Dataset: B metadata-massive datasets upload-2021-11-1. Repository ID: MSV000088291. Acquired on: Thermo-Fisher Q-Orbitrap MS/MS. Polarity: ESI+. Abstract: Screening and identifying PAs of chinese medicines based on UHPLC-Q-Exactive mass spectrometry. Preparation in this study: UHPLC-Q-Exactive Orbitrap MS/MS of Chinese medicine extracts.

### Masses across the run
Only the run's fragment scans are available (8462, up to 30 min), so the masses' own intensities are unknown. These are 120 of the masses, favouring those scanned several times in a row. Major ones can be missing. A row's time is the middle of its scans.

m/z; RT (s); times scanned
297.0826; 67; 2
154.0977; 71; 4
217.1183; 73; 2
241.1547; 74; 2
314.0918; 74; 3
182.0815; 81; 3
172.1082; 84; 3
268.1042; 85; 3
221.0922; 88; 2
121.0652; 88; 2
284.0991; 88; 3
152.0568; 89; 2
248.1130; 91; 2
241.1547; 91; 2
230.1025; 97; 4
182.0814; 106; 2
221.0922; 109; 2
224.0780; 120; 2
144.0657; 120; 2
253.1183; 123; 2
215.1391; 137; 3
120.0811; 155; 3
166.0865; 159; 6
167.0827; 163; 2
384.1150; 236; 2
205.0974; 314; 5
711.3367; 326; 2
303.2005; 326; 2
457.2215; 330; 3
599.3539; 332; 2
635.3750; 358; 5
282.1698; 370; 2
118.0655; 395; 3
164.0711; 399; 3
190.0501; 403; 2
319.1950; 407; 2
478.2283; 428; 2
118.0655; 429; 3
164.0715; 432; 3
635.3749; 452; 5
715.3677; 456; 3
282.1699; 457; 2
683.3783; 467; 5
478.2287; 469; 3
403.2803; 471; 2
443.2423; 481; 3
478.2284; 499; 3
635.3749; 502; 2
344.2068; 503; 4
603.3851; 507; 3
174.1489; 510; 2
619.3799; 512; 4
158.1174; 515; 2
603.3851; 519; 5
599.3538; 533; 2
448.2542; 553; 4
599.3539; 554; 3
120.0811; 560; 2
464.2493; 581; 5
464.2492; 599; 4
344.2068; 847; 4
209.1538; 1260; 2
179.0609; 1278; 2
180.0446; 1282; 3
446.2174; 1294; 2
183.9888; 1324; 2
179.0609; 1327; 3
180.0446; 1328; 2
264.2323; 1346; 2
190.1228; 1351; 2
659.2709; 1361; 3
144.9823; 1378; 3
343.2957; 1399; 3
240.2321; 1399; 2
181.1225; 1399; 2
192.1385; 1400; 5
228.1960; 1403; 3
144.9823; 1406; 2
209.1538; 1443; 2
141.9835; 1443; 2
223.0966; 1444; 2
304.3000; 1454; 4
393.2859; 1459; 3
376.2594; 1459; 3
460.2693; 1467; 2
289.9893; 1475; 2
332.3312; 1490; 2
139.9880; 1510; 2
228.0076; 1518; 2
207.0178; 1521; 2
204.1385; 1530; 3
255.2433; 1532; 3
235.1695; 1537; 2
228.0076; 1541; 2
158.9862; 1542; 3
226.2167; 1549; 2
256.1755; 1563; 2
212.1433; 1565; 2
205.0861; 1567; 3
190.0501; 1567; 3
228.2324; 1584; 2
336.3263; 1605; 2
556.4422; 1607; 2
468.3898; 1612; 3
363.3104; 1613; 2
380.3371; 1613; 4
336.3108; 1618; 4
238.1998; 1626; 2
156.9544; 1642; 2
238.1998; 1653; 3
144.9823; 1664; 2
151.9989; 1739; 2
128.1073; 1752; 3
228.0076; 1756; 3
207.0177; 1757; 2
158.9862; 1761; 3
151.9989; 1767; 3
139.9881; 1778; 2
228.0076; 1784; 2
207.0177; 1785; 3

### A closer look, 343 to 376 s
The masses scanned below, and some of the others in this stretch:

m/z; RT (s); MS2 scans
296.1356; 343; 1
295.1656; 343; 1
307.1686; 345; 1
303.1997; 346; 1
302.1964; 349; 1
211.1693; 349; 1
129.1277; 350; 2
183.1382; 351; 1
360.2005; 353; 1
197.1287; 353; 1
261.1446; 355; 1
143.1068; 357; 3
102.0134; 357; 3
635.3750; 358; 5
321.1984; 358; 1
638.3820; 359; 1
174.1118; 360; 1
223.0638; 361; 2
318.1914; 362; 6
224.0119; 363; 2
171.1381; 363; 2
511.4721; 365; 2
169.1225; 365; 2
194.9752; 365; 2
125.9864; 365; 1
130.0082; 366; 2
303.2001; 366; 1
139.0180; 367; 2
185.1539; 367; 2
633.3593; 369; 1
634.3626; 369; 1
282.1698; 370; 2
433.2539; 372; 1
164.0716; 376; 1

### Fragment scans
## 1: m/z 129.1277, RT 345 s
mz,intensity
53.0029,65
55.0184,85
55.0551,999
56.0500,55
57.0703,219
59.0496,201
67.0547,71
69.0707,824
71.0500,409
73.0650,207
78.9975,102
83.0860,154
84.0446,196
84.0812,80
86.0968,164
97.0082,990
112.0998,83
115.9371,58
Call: Precursor loses C2H6O to 83.0860, C4H8 to 73.0650. Fragments with one fitting formula: 86.0968 C5H12N+, 84.0812 C5H10N+, 83.0860 C6H11+, 73.0650 C4H9O+, 59.0496 C3H7O+, 57.0703 C4H9+, 56.0500 C3H6N+.

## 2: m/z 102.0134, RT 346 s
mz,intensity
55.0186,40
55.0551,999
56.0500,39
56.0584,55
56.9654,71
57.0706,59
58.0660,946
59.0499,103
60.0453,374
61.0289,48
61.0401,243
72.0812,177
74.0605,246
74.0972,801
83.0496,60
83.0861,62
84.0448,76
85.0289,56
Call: No confident match or formula.

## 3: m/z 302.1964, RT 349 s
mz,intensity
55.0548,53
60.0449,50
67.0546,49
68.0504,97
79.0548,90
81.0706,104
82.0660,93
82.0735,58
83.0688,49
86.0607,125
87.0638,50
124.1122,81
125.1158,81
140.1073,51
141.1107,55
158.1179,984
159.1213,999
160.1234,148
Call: Likely formula C15H27NO5 ([M+H]+, ion C15H28NO5+). Class: Pyrrolizidines.
Fragment ions:
55.0548 C4H7+
60.0449 C2H6NO+
67.0546 C5H7+
68.0504 C4H6N+
79.0548 C6H7+
81.0706 C6H9+
82.0660 C5H8N+
86.0607 C4H8NO+
124.1122 C8H14N+
140.1073 C8H14NO+
158.1179 C8H16NO2+

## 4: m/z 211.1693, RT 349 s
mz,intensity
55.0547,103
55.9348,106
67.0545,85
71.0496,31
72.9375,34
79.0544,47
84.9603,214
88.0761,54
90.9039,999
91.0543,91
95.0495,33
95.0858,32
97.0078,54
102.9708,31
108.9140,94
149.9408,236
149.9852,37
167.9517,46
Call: Likely formula C13H22O2 ([M+H]+, ion C13H23O2+). Much of the strong signal is not assigned to this ion.

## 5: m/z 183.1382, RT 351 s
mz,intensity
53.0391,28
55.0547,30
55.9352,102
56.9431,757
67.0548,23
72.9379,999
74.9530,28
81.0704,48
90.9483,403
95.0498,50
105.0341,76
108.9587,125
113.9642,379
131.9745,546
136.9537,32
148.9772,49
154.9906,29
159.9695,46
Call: Tentative composition C11H19O2+. This spectrum alone may not be enough to confirm it. Much of the strong signal is not assigned to this ion.

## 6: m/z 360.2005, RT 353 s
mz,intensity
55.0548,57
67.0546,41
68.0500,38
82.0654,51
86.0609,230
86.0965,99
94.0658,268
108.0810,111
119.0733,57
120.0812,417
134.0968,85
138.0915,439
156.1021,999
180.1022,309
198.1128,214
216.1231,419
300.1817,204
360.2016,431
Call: Tentative composition C17H30NO7+.
Fragment ions:
55.0548 C4H7+
67.0546 C5H7+
82.0654 C5H8N+
86.0609 C4H8NO+
86.0965 C5H12N+
94.0658 C6H8N+
108.0810 C7H10N+
120.0812 C8H10N+
134.0968 C9H12N+
138.0915 C8H12NO+
156.1021 C8H14NO2+
180.1022 C10H14NO2+
198.1128 C10H16NO3+
216.1231 C10H18NO4+
300.1817 C15H26NO5+ loss of C2H4O2
360.2016 precursor

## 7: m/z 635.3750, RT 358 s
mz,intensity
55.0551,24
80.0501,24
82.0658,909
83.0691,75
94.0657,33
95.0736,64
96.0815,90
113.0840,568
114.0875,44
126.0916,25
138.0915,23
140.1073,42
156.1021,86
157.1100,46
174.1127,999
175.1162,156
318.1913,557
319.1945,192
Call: The ion is C30H55N2O12+.
Fragment ions:
82.0658 C5H8N+
96.0815 C6H10N+
140.1073 C8H14NO+
156.1021 C8H14NO2+
174.1127 C8H16NO3+
318.1913 C15H28NO6+

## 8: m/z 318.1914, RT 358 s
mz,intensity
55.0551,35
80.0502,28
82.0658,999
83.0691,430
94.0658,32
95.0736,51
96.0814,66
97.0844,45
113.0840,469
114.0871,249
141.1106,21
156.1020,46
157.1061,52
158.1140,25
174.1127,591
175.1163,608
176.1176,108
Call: Tentatively CC(C)C(O)(C(=O)OCC1CC[N+]2([O-])CCC(O)C12)C(C)O or a related isomer (C15H27NO6, [M+H]+).
Structure candidates for C15H27NO6 [M+H]+, most likely first:
30% CC(C)C(O)(C(=O)OCC1CC[N+]2([O-])CCC(O)C12)C(C)O
15% CC(C)C(O)(C(=O)OC1CC[N+]2([O-])CCC(CO)C12)C(C)O
55% other
Fragment ions:
82.0658 C5H8N+
96.0814 C6H10N+
156.1020 C8H14NO2+
174.1127 C8H16NO3+

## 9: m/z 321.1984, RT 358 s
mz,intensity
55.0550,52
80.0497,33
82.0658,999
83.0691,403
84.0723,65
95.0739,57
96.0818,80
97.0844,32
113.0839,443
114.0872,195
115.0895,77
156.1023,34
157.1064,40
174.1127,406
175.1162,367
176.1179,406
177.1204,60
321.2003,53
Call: Fragments with one fitting formula: 82.0658 C5H8N+.

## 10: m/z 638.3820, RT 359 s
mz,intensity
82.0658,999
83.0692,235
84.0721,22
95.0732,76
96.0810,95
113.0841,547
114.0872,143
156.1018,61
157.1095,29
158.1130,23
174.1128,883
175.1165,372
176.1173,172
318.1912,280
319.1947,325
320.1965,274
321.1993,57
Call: Fragments with one fitting formula: 174.1128 C8H16NO3+, 96.0810 C6H10N+.

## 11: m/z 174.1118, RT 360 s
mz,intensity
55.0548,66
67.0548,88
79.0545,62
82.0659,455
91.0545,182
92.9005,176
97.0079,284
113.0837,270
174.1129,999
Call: Fragments with one fitting formula: 67.0548 C5H7+, 55.0548 C4H7+.

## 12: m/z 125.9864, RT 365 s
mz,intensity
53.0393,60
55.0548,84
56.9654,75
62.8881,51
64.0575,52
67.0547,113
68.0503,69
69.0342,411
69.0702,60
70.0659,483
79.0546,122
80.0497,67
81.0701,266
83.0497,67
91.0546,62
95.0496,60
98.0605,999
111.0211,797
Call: Not annotated.

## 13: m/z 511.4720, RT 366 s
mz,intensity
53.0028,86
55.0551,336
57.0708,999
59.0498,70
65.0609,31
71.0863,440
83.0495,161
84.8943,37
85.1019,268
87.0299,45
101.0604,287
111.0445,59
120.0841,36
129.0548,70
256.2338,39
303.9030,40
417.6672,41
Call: Tentative composition C32H63O4+.
Fragment ions:
53.0028 C3HO+
55.0551 C4H7+
57.0708 C4H9+
59.0498 C3H7O+
71.0863 C5H11+
83.0495 C5H7O+
85.1019 C6H13+
101.0604 C5H9O2+
111.0445 C6H7O2+
129.0548 C6H9O3+

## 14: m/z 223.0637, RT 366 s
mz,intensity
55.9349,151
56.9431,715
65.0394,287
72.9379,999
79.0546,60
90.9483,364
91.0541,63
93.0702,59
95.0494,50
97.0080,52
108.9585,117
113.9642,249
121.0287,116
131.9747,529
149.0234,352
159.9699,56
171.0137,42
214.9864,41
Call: Likely iron adduct ion: FeC8H15N4+.

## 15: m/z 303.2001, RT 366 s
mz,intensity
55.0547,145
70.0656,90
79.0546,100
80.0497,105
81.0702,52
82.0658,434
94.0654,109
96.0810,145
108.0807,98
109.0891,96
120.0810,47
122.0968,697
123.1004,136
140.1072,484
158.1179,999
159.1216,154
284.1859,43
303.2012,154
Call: Likely formula C15H27NO5 ([M+H]+, ion C15H28NO5+). What was isolated is the M+1 isotope of that ion.

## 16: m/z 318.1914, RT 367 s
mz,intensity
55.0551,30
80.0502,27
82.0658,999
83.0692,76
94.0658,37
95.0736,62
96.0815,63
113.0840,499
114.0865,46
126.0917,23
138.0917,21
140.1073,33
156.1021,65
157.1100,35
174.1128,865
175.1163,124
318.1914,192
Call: Tentatively CC(C)C(O)(C(=O)OCC1CC[N+]2([O-])CCC(O)C12)C(C)O or a related isomer (C15H27NO6, [M+H]+).
Structure candidates for C15H27NO6 [M+H]+, most likely first:
31% CC(C)C(O)(C(=O)OCC1CC[N+]2([O-])CCC(O)C12)C(C)O
15% CC(C)C(O)(C(=O)OC1CC[N+]2([O-])CCC(CO)C12)C(C)O
54% other
Fragment ions:
82.0658 C5H8N+
96.0815 C6H10N+
156.1021 C8H14NO2+
174.1128 C8H16NO3+
318.1914 precursor

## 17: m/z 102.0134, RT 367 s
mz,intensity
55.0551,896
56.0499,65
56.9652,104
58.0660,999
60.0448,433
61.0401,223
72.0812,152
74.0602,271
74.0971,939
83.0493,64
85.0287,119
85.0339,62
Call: Not annotated.

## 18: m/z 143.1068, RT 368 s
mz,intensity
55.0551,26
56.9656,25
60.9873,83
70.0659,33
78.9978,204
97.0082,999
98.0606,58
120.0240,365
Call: Tentative composition C8H15O2+. This spectrum alone may not be enough to confirm it. Much of the strong signal is not assigned to this ion.

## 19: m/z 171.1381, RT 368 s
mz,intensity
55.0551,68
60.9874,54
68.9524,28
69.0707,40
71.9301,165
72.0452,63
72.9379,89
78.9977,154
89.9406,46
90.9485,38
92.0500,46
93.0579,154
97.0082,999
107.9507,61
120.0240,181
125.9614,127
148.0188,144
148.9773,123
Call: Likely formula C10H18O2 ([M+H]+, ion C10H19O2+). Much of the strong signal is not assigned to this ion.

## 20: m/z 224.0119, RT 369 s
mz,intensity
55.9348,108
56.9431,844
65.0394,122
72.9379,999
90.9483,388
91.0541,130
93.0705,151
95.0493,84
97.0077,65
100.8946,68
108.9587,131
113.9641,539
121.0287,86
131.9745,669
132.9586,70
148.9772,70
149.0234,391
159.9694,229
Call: Reads as inorganic or metal-containing ion.

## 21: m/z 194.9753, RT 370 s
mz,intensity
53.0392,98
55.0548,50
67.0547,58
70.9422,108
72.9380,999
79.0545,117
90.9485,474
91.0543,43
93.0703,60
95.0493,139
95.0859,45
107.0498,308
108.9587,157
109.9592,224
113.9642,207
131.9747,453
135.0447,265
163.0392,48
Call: Not annotated.

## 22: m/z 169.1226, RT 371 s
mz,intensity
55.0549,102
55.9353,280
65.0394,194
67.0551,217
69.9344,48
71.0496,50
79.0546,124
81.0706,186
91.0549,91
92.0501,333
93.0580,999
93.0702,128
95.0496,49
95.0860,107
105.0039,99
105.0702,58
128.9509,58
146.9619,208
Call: Likely formula C10H16O2 ([M+H]+, ion C10H17O2+). Much of the strong signal is not assigned to this ion.

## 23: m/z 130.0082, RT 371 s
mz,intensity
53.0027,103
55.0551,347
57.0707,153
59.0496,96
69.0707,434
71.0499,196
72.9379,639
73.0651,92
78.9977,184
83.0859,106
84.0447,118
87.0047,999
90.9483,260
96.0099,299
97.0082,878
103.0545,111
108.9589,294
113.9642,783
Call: No annotation.

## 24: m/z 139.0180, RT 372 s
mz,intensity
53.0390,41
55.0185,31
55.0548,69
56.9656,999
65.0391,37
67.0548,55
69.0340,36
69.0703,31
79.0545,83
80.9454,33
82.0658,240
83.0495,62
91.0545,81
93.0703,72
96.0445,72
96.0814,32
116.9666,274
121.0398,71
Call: Fragments with one fitting formula: 55.0548 C4H7+.

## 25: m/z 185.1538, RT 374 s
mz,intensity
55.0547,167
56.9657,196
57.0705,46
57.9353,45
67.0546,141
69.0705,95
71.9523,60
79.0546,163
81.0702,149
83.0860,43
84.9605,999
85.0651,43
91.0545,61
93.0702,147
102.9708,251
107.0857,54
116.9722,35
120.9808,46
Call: Likely formula C11H20O2 ([M+H]+, ion C11H21O2+). Much of the strong signal is not assigned to this ion.

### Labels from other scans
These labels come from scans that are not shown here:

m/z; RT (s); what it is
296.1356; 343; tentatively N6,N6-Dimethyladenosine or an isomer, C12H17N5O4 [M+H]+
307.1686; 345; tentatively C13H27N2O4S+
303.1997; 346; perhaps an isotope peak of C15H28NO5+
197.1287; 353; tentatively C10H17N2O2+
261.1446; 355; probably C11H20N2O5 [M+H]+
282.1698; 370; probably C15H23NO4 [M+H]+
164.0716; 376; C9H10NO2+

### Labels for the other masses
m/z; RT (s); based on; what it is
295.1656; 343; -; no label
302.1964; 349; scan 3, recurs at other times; probably C15H27NO5 [M+H]+ (perhaps background, or a peak's tail)
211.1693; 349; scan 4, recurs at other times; probably C13H22O2 [M+H]+ (the spectrum may be mixed) (perhaps background, or a peak's tail)
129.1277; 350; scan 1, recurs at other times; no label (perhaps background, or a peak's tail)
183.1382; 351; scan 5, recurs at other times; tentatively C11H19O2+ (the spectrum may be mixed) (perhaps background, or a peak's tail)
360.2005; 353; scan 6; tentatively C17H30NO7+
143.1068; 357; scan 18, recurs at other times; tentatively C8H15O2+ (the spectrum may be mixed) (perhaps background, or a peak's tail)
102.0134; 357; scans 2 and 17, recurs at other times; no label (perhaps background, or a peak's tail)
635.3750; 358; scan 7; C30H55N2O12+
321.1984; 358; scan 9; no label
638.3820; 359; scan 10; no label
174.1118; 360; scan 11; no label
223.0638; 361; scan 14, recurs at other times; probably an iron adduct ion (perhaps background, or a peak's tail)
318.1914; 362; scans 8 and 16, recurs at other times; tentatively CC(C)C(O)(C(=O)OCC1CC[N+]2([O-])CCC(O)C12)C(C)O or an isomer, C15H27NO6 [M+H]+ (perhaps background, or a peak's tail)
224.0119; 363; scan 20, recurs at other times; probably an inorganic or metal-containing ion (perhaps background, or a peak's tail)
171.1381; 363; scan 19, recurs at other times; probably C10H18O2 [M+H]+ (the spectrum may be mixed) (perhaps background, or a peak's tail)
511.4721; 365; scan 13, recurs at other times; tentatively C32H63O4+ (perhaps background, or a peak's tail)
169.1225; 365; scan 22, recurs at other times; probably C10H16O2 [M+H]+ (the spectrum may be mixed) (perhaps background, or a peak's tail)
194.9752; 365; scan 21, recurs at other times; no label (perhaps background, or a peak's tail)
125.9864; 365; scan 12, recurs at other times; no label (perhaps background, or a peak's tail)
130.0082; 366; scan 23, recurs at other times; no label (perhaps background, or a peak's tail)
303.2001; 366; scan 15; perhaps an isotope peak of C15H28NO5+
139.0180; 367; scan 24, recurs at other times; no label (perhaps background, or a peak's tail)
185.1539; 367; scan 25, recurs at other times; probably C11H20O2 [M+H]+ (the spectrum may be mixed) (perhaps background, or a peak's tail)
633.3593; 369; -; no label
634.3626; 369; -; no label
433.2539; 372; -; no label